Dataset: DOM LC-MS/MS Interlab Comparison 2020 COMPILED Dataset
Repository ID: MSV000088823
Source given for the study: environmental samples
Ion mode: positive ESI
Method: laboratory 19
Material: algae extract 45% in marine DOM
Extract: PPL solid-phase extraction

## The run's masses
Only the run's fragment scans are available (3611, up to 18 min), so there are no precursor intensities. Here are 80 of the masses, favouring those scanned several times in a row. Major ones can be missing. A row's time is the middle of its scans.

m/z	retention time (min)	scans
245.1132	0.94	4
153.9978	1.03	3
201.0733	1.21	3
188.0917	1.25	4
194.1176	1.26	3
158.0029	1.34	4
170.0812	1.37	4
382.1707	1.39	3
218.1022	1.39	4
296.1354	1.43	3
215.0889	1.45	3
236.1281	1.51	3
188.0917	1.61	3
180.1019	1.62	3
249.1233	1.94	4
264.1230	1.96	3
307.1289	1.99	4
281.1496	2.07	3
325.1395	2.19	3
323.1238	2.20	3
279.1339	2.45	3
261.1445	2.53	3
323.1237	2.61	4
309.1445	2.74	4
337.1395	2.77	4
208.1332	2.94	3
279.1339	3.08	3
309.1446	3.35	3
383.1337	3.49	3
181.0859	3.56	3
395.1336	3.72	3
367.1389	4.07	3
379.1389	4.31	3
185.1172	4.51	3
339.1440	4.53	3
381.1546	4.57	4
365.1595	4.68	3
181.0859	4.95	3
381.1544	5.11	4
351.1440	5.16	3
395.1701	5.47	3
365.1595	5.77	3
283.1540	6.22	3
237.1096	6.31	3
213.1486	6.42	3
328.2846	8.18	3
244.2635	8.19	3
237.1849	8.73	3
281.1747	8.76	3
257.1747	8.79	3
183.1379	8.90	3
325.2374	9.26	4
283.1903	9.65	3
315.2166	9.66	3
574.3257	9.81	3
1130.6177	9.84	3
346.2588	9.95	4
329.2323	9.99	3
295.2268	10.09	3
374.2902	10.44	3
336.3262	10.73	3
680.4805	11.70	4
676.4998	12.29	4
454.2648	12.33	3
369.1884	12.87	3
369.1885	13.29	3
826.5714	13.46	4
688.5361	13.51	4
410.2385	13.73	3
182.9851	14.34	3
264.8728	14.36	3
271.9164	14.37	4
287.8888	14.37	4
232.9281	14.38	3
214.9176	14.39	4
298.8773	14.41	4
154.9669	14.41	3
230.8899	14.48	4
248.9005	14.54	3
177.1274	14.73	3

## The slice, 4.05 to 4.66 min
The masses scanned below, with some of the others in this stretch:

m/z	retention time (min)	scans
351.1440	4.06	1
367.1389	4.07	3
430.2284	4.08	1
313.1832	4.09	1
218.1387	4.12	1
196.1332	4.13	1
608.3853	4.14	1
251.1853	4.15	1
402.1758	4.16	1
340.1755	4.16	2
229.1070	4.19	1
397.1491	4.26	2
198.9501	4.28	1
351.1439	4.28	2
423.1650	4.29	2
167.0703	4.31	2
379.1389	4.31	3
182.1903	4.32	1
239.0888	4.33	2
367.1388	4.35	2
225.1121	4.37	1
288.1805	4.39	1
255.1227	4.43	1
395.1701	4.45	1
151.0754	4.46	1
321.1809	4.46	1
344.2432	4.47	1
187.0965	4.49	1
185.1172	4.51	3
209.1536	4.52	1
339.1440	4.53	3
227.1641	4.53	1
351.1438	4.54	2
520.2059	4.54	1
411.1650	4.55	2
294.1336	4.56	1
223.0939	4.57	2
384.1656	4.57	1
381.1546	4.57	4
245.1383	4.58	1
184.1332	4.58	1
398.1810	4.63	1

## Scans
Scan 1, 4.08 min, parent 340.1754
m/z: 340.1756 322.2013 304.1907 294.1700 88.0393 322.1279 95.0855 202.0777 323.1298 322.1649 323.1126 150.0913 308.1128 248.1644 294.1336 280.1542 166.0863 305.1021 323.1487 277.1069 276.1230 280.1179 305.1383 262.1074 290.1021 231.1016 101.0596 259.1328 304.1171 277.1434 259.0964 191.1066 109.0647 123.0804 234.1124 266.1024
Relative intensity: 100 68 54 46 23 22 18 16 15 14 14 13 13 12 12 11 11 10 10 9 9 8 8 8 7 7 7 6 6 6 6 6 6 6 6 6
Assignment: Ion C17H26NO6+, likely [M+H]+ of C17H25NO6; structure open. This scan alone may not settle the call.
Annotated peaks:
340.1756 C17H26NO6+ (precursor)
323.1487 C17H23O6+ (NH3 lost)
322.1649 C17H24NO5+ (H2O lost)
305.1383 C17H21O5+ (H2O + NH3 lost)
294.1700 C16H24NO4+ (CH2O2 lost)
294.1336 C15H20NO5+ (C2H6O lost)
280.1542 C15H22NO4+ (C2H4O2 lost)
280.1179 C14H18NO5+ (C3H8O lost)
277.1434 C16H21O4+ (CH5NO2 lost)
277.1069 C15H17O5+
276.1230 C15H18NO4+
266.1024 C13H16NO5+ (C4H10O lost)
262.1074 C14H16NO4+
259.1328 C16H19O3+
259.0964 C15H15O4+
248.1644 C15H22NO2+ (C2H4O4 lost)
234.1124 C13H16NO3+
231.1016 C14H15O3+
191.1066 C12H15O2+
166.0863 C9H12NO2+
150.0913 C9H12NO+
109.0647 C7H9O+
101.0596 C5H9O2+
95.0855 C7H11+
88.0393 C3H6NO2+

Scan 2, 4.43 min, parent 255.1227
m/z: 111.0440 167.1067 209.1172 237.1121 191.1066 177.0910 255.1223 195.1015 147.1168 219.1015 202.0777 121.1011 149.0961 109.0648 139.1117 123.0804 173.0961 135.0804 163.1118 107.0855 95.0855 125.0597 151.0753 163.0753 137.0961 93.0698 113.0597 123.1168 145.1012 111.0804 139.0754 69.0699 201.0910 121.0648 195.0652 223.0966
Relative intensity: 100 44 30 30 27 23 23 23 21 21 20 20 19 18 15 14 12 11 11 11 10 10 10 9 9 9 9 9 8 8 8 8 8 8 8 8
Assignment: Ion C13H19O5+, likely [M+H]+ of C13H18O5; structure open.
Structure candidates for C13H18O5 [M+H]+, most likely first:
CC(=O)C(CC(=O)O)C1=C(O)CC(C)(C)CC1=O: 0.13
none of these: 0.87
Annotated peaks:
255.1223 C13H19O5+ (precursor)
237.1121 C13H17O4+ (H2O lost)
223.0966 C12H15O4+ (CH4O lost)
219.1015 C13H15O3+ (2 H2O lost)
209.1172 C12H17O3+ (CH2O2 lost)
201.0910 C13H13O2+ (3 H2O lost)
195.1015 C11H15O3+ (C2H4O2 lost)
195.0652 C10H11O4+ (C3H8O lost)
191.1066 C12H15O2+ (CH2O2 + H2O lost)
177.0910 C11H13O2+ (C2H6O3 lost)
173.0961 C12H13O+
167.1067 C10H15O2+ (C3H4O3 lost)
163.1118 C11H15O+ (C2H4O4 lost)
163.0753 C10H11O2+ (C3H8O3 lost)
151.0753 C9H11O2+
149.0961 C10H13O+
147.1168 C11H15+
145.1012 C11H13+
139.1117 C9H15O+
139.0754 C8H11O2+
135.0804 C9H11O+
125.0597 C7H9O2+
121.0648 C8H9O+
113.0597 C6H9O2+
111.0804 C7H11O+
111.0440 C6H7O2+
109.0648 C7H9O+
107.0855 C8H11+
95.0855 C7H11+
93.0698 C7H9+
69.0699 C5H9+

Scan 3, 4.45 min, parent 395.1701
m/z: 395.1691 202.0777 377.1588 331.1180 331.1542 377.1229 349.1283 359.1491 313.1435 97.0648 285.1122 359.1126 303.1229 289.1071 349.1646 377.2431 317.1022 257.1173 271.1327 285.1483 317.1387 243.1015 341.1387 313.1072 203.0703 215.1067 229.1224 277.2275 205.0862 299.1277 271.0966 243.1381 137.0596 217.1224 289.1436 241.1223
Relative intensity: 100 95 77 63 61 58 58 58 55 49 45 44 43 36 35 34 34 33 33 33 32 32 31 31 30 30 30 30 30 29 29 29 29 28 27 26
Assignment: Ion C20H27O8+, likely [M+H]+ of C20H26O8; structure open.
Annotated peaks:
395.1691 C20H27O8+ (precursor)
377.1588 C20H25O7+ (H2O lost)
359.1491 C20H23O6+ (2 H2O lost)
349.1646 C19H25O6+ (CH2O2 lost)
349.1283 C18H21O7+ (C2H6O lost)
341.1387 C20H21O5+ (3 H2O lost)
331.1542 C19H23O5+ (CH2O2 + H2O lost)
331.1180 C18H19O6+
317.1387 C18H21O5+ (C2H6O3 lost)
317.1022 C17H17O6+
313.1435 C19H21O4+
313.1072 C18H17O5+
303.1229 C17H19O5+ (C3H8O3 lost)
299.1277 C18H19O4+
289.1436 C17H21O4+
289.1071 C16H17O5+
285.1483 C18H21O3+
285.1122 C17H17O4+
271.1327 C17H19O3+
257.1173 C16H17O3+
243.1381 C16H19O2+
243.1015 C15H15O3+
241.1223 C16H17O2+
229.1224 C15H17O2+
217.1224 C14H17O2+
215.1067 C14H15O2+
205.0862 C12H13O3+
203.0703 C12H11O3+
137.0596 C8H9O2+
97.0648 C6H9O+

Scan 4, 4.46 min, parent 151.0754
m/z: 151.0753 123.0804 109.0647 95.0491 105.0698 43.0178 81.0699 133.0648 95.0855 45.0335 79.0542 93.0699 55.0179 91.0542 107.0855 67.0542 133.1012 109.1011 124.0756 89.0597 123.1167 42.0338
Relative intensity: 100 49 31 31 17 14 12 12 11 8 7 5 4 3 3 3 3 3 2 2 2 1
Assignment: The ion is C9H11O2+.
Annotated peaks:
151.0753 C9H11O2+ (precursor)
133.0648 C9H9O+ (H2O lost)
109.0647 C7H9O+ (C2H2O lost)
107.0855 C8H11+ (CO2 lost)
105.0698 C8H9+ (CH2O2 lost)
95.0855 C7H11+ (C2O2 lost)
95.0491 C6H7O+ (C3H4O lost)
93.0699 C7H9+ (C2H2O2 lost)
91.0542 C7H7+ (C2H4O2 lost)
81.0699 C6H9+ (C3H2O2 lost)
79.0542 C6H7+ (C3H4O2 lost)
67.0542 C5H7+ (C4H4O2 lost)
55.0179 C3H3O+ (C6H8O lost)
45.0335 C2H5O+
43.0178 C2H3O+

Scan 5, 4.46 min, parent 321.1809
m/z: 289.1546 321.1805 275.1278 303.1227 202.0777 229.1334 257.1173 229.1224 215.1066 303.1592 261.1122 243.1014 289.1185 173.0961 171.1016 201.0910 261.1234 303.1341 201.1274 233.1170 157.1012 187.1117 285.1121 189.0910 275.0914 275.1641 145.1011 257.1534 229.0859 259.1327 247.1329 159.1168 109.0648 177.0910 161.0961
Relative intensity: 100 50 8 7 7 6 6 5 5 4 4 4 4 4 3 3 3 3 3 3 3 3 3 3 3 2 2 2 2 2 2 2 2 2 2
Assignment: Tentative composition C17H25N2O4+. This spectrum alone may not be enough to confirm it.
Annotated peaks:
321.1805 C17H25N2O4+ (precursor)
289.1546 C16H21N2O3+ (CH4O lost)
275.1278 C16H19O4+ (CH6N2 lost)
257.1173 C16H17O3+
229.1334 C14H17N2O+ (C3H8O3 lost)
229.1224 C15H17O2+ (C2H8N2O2 lost)
215.1066 C14H15O2+

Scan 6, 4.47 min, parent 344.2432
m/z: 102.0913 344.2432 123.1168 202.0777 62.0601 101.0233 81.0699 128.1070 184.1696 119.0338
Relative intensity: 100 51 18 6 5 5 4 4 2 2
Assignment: Ion C18H34NO5+, likely [M+H]+ of C18H33NO5; structure open. Likely class: Fatty Acyls.
Structure candidates for C18H33NO5 [M+H]+, most likely first:
CCCOC(=O)CCC(=O)OC1CC(C)(C)N(CCO)C(C)(C)C1 (in silico): 0.07
CC(C)OC(=O)CCC(=O)OC1CC(C)(C)N(CCO)C(C)(C)C1 (in silico): 0.04
none of these: 0.89
Annotated peaks:
344.2432 C18H34NO5+ (precursor)
102.0913 C5H12NO+
101.0233 C4H5O3+
62.0601 C2H8NO+

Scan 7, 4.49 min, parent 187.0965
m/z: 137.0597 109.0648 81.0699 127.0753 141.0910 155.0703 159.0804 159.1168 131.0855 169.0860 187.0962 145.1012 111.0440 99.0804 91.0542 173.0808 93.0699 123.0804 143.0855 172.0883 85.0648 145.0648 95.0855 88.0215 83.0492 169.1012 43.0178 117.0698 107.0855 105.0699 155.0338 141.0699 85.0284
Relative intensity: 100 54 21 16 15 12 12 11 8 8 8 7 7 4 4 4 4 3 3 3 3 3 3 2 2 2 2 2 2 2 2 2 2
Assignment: The ion is C9H15O4+.
Annotated peaks:
187.0962 C9H15O4+ (precursor)
169.0860 C9H13O3+ (H2O lost)
155.0703 C8H11O3+ (CH4O lost)
141.0910 C8H13O2+ (CH2O2 lost)
137.0597 C8H9O2+
127.0753 C7H11O2+ (C2H4O2 lost)
111.0440 C6H7O2+ (C3H8O2 lost)
109.0648 C7H9O+ (C2H6O3 lost)
81.0699 C6H9+

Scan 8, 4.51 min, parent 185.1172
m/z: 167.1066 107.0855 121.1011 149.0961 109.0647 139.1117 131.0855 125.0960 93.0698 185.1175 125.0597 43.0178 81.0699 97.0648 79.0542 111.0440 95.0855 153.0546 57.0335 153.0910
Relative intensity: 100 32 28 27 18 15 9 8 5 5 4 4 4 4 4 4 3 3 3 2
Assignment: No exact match. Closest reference: Loliolide, CC1(C)CC(O)CC2(C)OC(=O)C=C12 ([M+H]+ 197.1172), shifted by -12.0000 (-C). Ion C10H17O3+, neutral C10H16O3. The link is tentative.
Annotated peaks:
185.1175 C10H17O3+ (precursor)
167.1066 C10H15O2+ (H2O lost)
149.0961 C10H13O+ (2 H2O lost)
139.1117 C9H15O+ (CH2O2 lost)
131.0855 C10H11+ (3 H2O lost)
125.0960 C8H13O+ (C2H4O2 lost)
125.0597 C7H9O2+ (C3H8O lost)
111.0440 C6H7O2+ (C4H10O lost)
109.0647 C7H9O+ (C3H8O2 lost)
107.0855 C8H11+ (C2H6O3 lost)
97.0648 C6H9O+ (C4H8O2 lost)
95.0855 C7H11+ (C3H6O3 lost)
93.0698 C7H9+ (C3H8O3 lost)
81.0699 C6H9+
79.0542 C6H7+

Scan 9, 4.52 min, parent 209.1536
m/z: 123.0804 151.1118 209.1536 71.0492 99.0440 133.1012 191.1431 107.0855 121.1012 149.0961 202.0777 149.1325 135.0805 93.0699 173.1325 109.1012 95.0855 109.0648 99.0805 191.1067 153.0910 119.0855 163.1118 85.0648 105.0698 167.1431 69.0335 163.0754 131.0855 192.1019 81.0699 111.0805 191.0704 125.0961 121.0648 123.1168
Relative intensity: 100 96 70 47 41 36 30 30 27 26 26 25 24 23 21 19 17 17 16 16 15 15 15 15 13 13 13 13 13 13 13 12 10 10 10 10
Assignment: The ion is C13H21O2+.
Annotated peaks:
209.1536 C13H21O2+ (precursor)
191.1431 C13H19O+ (H2O lost)
173.1325 C13H17+ (2 H2O lost)
167.1431 C11H19O+ (C2H2O lost)
163.1118 C11H15O+ (C2H6O lost)
153.0910 C9H13O2+ (C4H8 lost)
151.1118 C10H15O+ (C3H6O lost)
149.1325 C11H17+ (C2H4O2 lost)
149.0961 C10H13O+ (C3H8O lost)
135.0805 C9H11O+ (C4H10O lost)
133.1012 C10H13+ (C3H8O2 lost)
131.0855 C10H11+
125.0961 C8H13O+ (C5H8O lost)
121.0648 C8H9O+ (C5H12O lost)
119.0855 C9H11+ (C4H10O2 lost)
111.0805 C7H11O+ (C6H10O lost)
109.1012 C8H13+
109.0648 C7H9O+
107.0855 C8H11+
105.0698 C8H9+
99.0805 C6H11O+
99.0440 C5H7O2+
95.0855 C7H11+
93.0699 C7H9+
85.0648 C5H9O+
81.0699 C6H9+
71.0492 C4H7O+
69.0335 C4H5O+

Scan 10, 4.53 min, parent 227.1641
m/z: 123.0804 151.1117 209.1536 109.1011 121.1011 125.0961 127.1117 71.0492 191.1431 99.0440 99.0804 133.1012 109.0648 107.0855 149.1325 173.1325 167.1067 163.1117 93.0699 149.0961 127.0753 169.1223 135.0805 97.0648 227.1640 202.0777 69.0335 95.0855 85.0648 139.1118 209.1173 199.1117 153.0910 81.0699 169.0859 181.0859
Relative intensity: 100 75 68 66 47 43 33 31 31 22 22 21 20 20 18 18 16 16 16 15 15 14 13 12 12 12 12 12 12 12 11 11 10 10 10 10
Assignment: Ion C13H23O3+, likely [M+H]+ of C13H22O3; structure open.
Structure candidates for C13H22O3 [M+H]+, most likely first:
6,6-dimethyl-2,5,10-undecanetrione, CC(=O)CCCC(C)(C)C(=O)CCC(C)=O: 0.19
none of these: 0.81
Annotated peaks:
227.1640 C13H23O3+ (precursor)
209.1536 C13H21O2+ (H2O lost)
191.1431 C13H19O+ (2 H2O lost)
173.1325 C13H17+ (3 H2O lost)
169.1223 C10H17O2+ (C3H6O lost)
169.0859 C9H13O3+ (C4H10 lost)
167.1067 C10H15O2+ (C3H8O lost)
163.1117 C11H15O+
153.0910 C9H13O2+ (C4H10O lost)
151.1117 C10H15O+ (C3H8O2 lost)
149.1325 C11H17+ (C2H6O3 lost)
149.0961 C10H13O+
139.1118 C9H15O+ (C4H8O2 lost)
133.1012 C10H13+
127.1117 C8H15O+
127.0753 C7H11O2+
125.0961 C8H13O+
109.1011 C8H13+
109.0648 C7H9O+
107.0855 C8H11+
99.0804 C6H11O+
99.0440 C5H7O2+
97.0648 C6H9O+
95.0855 C7H11+
93.0699 C7H9+
85.0648 C5H9O+
81.0699 C6H9+
71.0492 C4H7O+
69.0335 C4H5O+

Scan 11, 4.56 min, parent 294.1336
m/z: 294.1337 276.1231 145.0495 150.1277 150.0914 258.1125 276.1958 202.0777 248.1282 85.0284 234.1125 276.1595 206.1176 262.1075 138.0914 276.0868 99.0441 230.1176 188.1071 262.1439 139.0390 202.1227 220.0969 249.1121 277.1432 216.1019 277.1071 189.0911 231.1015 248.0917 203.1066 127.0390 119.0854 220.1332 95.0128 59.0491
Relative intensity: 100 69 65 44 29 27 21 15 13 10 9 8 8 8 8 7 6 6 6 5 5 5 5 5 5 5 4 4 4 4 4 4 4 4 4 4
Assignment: The ion is C15H20NO5+.
Annotated peaks:
294.1337 C15H20NO5+ (precursor)
277.1071 C15H17O5+ (NH3 lost)
276.1231 C15H18NO4+ (H2O lost)
262.1075 C14H16NO4+ (CH4O lost)
258.1125 C15H16NO3+ (2 H2O lost)
249.1121 C14H17O4+ (CH3NO lost)
248.1282 C14H18NO3+ (CH2O2 lost)
248.0917 C13H14NO4+ (C2H6O lost)
234.1125 C13H16NO3+ (C2H4O2 lost)
231.1015 C14H15O3+ (CH5NO2 lost)
230.1176 C14H16NO2+ (CH2O2 + H2O lost)
220.1332 C13H18NO2+ (C2H2O3 lost)
220.0969 C12H14NO3+ (C3H6O2 lost)
216.1019 C13H14NO2+ (C2H6O3 lost)
206.1176 C12H16NO2+ (C3H4O3 lost)
203.1066 C13H15O2+ (C2H5NO3 lost)
202.1227 C13H16NO+ (C2H4O4 lost)
189.0911 C12H13O2+
188.1071 C12H14NO+
150.1277 C10H16N+
150.0914 C9H12NO+
145.0495 C6H9O4+
139.0390 C7H7O3+
138.0914 C8H12NO+
127.0390 C6H7O3+
119.0854 C9H11+
99.0441 C5H7O2+
95.0128 C5H3O2+
85.0284 C4H5O2+
59.0491 C3H7O+

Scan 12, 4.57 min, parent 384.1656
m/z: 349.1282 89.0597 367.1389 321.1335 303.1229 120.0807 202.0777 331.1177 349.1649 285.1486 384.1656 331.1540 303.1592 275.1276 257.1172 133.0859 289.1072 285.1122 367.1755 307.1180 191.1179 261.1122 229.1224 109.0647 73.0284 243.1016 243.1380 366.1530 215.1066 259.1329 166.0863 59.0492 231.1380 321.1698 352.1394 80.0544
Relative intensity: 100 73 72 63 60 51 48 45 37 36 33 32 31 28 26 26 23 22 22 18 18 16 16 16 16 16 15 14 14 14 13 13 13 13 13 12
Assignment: The ion is C18H26NO8+.
Annotated peaks:
384.1656 C18H26NO8+ (precursor)
367.1389 C18H23O8+ (NH3 lost)
352.1394 C17H22NO7+ (CH4O lost)
349.1282 C18H21O7+ (H2O + NH3 lost)
331.1177 C18H19O6+ (2 H2O + NH3 lost)
321.1335 C17H21O6+ (CH5NO2 lost)
307.1180 C16H19O6+ (C2H7NO2 lost)
303.1229 C17H19O5+
289.1072 C16H17O5+
285.1122 C17H17O4+
275.1276 C16H19O4+
261.1122 C15H17O4+
259.1329 C16H19O3+
257.1172 C16H17O3+
243.1380 C16H19O2+
243.1016 C15H15O3+
231.1380 C15H19O2+
229.1224 C15H17O2+
215.1066 C14H15O2+
166.0863 C9H12NO2+
133.0859 C6H13O3+
109.0647 C7H9O+
89.0597 C4H9O2+
73.0284 C3H5O2+
59.0492 C3H7O+

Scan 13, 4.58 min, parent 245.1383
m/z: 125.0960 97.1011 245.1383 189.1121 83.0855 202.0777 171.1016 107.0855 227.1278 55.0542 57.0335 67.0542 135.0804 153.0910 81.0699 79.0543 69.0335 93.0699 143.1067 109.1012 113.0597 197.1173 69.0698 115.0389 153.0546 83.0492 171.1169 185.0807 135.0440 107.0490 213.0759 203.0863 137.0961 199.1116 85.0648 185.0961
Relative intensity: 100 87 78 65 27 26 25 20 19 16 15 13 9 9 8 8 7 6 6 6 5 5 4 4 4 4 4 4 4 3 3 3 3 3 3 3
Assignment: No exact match. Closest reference: Diethyl 2-methyl-3-oxosuccinate, CCOC(=O)C(=O)C(C)C(=O)OCC ([M+H]+ 203.0914), shifted by +42.0470 (+C3H6). Ion C12H21O5+, neutral C12H20O5. Treat the relationship as a lead only.
Annotated peaks:
245.1383 C12H21O5+ (precursor)
189.1121 C9H17O4+ (C3H4O lost)
171.1016 C9H15O3+ (C3H6O2 lost)
153.0910 C9H13O2+ (C3H8O3 lost)
135.0804 C9H11O+
125.0960 C8H13O+
109.1012 C8H13+
107.0855 C8H11+
97.1011 C7H13+
93.0699 C7H9+
83.0855 C6H11+
81.0699 C6H9+
79.0543 C6H7+
69.0698 C5H9+
69.0335 C4H5O+
67.0542 C5H7+
57.0335 C3H5O+
55.0542 C4H7+

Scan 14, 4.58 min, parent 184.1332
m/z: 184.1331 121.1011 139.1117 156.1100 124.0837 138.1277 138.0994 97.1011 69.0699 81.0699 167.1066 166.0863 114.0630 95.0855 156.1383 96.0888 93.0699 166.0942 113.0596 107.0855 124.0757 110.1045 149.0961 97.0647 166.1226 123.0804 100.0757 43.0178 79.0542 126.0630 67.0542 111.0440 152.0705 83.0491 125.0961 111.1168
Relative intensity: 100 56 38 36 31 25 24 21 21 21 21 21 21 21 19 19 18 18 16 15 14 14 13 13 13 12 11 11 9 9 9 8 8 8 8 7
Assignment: The ion is C10H18NO2+.
Annotated peaks:
184.1331 C10H18NO2+ (precursor)
167.1066 C10H15O2+ (NH3 lost)
166.1226 C10H16NO+ (H2O lost)
156.1383 C9H18NO+ (CO lost)
149.0961 C10H13O+ (H2O + NH3 lost)
139.1117 C9H15O+ (CH3NO lost)
138.1277 C9H16N+ (CH2O2 lost)
125.0961 C8H13O+ (C2H5NO lost)
124.0757 C7H10NO+ (C3H8O lost)
113.0596 C6H9O2+ (C4H9N lost)
111.1168 C8H15+ (C2H3NO2 lost)
111.0440 C6H7O2+ (C4H11N lost)
107.0855 C8H11+ (C2H7NO2 lost)
100.0757 C5H10NO+ (C5H8O lost)
97.1011 C7H13+ (C3H5NO2 lost)
97.0647 C6H9O+ (C4H9NO lost)
95.0855 C7H11+ (C3H7NO2 lost)
93.0699 C7H9+ (C3H9NO2 lost)
83.0491 C5H7O+
81.0699 C6H9+
79.0542 C6H7+
69.0699 C5H9+
67.0542 C5H7+
43.0178 C2H3O+

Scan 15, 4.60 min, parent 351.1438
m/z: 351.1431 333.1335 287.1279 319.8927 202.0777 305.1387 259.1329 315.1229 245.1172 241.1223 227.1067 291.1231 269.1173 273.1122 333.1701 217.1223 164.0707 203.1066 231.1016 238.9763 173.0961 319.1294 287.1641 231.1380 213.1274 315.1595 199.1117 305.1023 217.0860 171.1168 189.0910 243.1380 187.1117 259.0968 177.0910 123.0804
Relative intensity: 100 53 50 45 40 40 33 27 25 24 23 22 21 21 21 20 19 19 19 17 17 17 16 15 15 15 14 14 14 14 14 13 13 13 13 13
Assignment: Ion C18H23O7+, likely [M+H]+ of C18H22O7; structure open.
Annotated peaks:
351.1431 C18H23O7+ (precursor)
333.1335 C18H21O6+ (H2O lost)
315.1229 C18H19O5+ (2 H2O lost)
305.1387 C17H21O5+ (CH2O2 lost)
305.1023 C16H17O6+ (C2H6O lost)
291.1231 C16H19O5+ (C2H4O2 lost)
287.1279 C17H19O4+ (CH2O2 + H2O lost)
273.1122 C16H17O4+ (C2H6O3 lost)
269.1173 C17H17O3+
259.1329 C16H19O3+ (C2H4O4 lost)
259.0968 C15H15O4+ (C3H8O3 lost)
245.1172 C15H17O3+
243.1380 C16H19O2+
241.1223 C16H17O2+
231.1380 C15H19O2+
231.1016 C14H15O3+
227.1067 C15H15O2+
217.1223 C14H17O2+
217.0860 C13H13O3+
213.1274 C15H17O+
203.1066 C13H15O2+
199.1117 C14H15O+
189.0910 C12H13O2+
187.1117 C13H15O+
177.0910 C11H13O2+
173.0961 C12H13O+
171.1168 C13H15+

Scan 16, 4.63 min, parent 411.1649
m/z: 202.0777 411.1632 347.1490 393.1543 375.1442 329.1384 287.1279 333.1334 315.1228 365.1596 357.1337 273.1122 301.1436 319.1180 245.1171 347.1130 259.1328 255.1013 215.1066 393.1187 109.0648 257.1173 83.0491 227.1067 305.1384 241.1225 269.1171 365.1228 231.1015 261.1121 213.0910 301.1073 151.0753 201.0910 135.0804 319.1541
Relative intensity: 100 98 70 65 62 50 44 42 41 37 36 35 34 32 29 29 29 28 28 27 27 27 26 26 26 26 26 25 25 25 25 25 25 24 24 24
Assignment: Ion C20H27O9+, likely [M+H]+ of C20H26O9; structure open.
Annotated peaks:
411.1632 C20H27O9+ (precursor)
393.1543 C20H25O8+ (H2O lost)
375.1442 C20H23O7+ (2 H2O lost)
365.1596 C19H25O7+ (CH2O2 lost)
365.1228 C18H21O8+ (C2H6O lost)
357.1337 C20H21O6+ (3 H2O lost)
347.1490 C19H23O6+ (CH2O2 + H2O lost)
347.1130 C18H19O7+
333.1334 C18H21O6+ (C2H6O3 lost)
329.1384 C19H21O5+
319.1541 C18H23O5+ (C2H4O4 lost)
319.1180 C17H19O6+ (C3H8O3 lost)
315.1228 C18H19O5+
305.1384 C17H21O5+
301.1436 C18H21O4+
301.1073 C17H17O5+
287.1279 C17H19O4+
273.1122 C16H17O4+
269.1171 C17H17O3+
261.1121 C15H17O4+
259.1328 C16H19O3+
257.1173 C16H17O3+
245.1171 C15H17O3+
241.1225 C16H17O2+
231.1015 C14H15O3+
227.1067 C15H15O2+
215.1066 C14H15O2+
213.0910 C14H13O2+
201.0910 C13H13O2+
151.0753 C9H11O2+
135.0804 C9H11O+
109.0648 C7H9O+
83.0491 C5H7O+

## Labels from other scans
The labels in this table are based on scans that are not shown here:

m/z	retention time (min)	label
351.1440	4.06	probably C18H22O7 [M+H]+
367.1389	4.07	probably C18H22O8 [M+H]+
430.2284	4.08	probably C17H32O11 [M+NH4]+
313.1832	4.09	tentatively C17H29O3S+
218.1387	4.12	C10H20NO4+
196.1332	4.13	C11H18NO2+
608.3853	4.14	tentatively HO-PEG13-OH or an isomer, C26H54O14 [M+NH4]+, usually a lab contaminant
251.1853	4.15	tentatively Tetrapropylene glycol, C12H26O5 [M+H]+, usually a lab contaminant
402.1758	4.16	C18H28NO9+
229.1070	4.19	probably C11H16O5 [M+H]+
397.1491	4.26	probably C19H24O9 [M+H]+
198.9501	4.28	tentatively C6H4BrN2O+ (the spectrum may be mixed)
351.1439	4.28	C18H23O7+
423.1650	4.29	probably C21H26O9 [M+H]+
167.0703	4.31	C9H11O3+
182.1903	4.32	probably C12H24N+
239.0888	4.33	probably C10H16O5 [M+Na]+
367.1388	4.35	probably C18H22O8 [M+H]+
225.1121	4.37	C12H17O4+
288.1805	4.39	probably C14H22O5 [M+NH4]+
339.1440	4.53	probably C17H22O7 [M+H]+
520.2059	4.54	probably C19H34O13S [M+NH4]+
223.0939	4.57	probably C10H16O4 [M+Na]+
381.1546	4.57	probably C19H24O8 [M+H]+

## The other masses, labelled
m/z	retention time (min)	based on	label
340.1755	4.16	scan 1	probably C17H25NO6 [M+H]+
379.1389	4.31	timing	probably [M+H-H2O]+ of the molecule that gives 397.1491 (C19H24O9)
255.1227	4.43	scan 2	probably C13H18O5 [M+H]+
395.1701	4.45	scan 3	probably C20H26O8 [M+H]+
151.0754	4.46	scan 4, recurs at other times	C9H11O2+ (perhaps background, or a peak's tail)
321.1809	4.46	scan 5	tentatively C17H25N2O4+
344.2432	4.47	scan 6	probably C18H33NO5 [M+H]+
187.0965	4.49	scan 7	C9H15O4+
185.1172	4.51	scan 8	probably C10H16O3 [M+H]+
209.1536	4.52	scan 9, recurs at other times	C13H21O2+ (perhaps background, or a peak's tail)
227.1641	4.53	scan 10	probably C13H22O3 [M+H]+
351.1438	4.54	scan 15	probably C18H22O7 [M+H]+
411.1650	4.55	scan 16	probably C20H26O9 [M+H]+
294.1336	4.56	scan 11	C15H20NO5+
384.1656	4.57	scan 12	C18H26NO8+
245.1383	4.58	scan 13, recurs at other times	probably C12H20O5 [M+H]+ (perhaps background, or a peak's tail)
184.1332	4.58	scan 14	C10H18NO2+
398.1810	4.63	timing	probably [M+NH4]+ of the molecule that gives 381.1546 (C19H24O8)

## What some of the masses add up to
- At 4.26 min, 2 masses probably come from one molecule, C19H24O9: 397.1491 [M+H]+ and 379.1389 [M+H-H2O]+.
- At 4.57 min, 2 masses probably come from one molecule, C19H24O8: 381.1546 [M+H]+ and 398.1810 [M+NH4]+.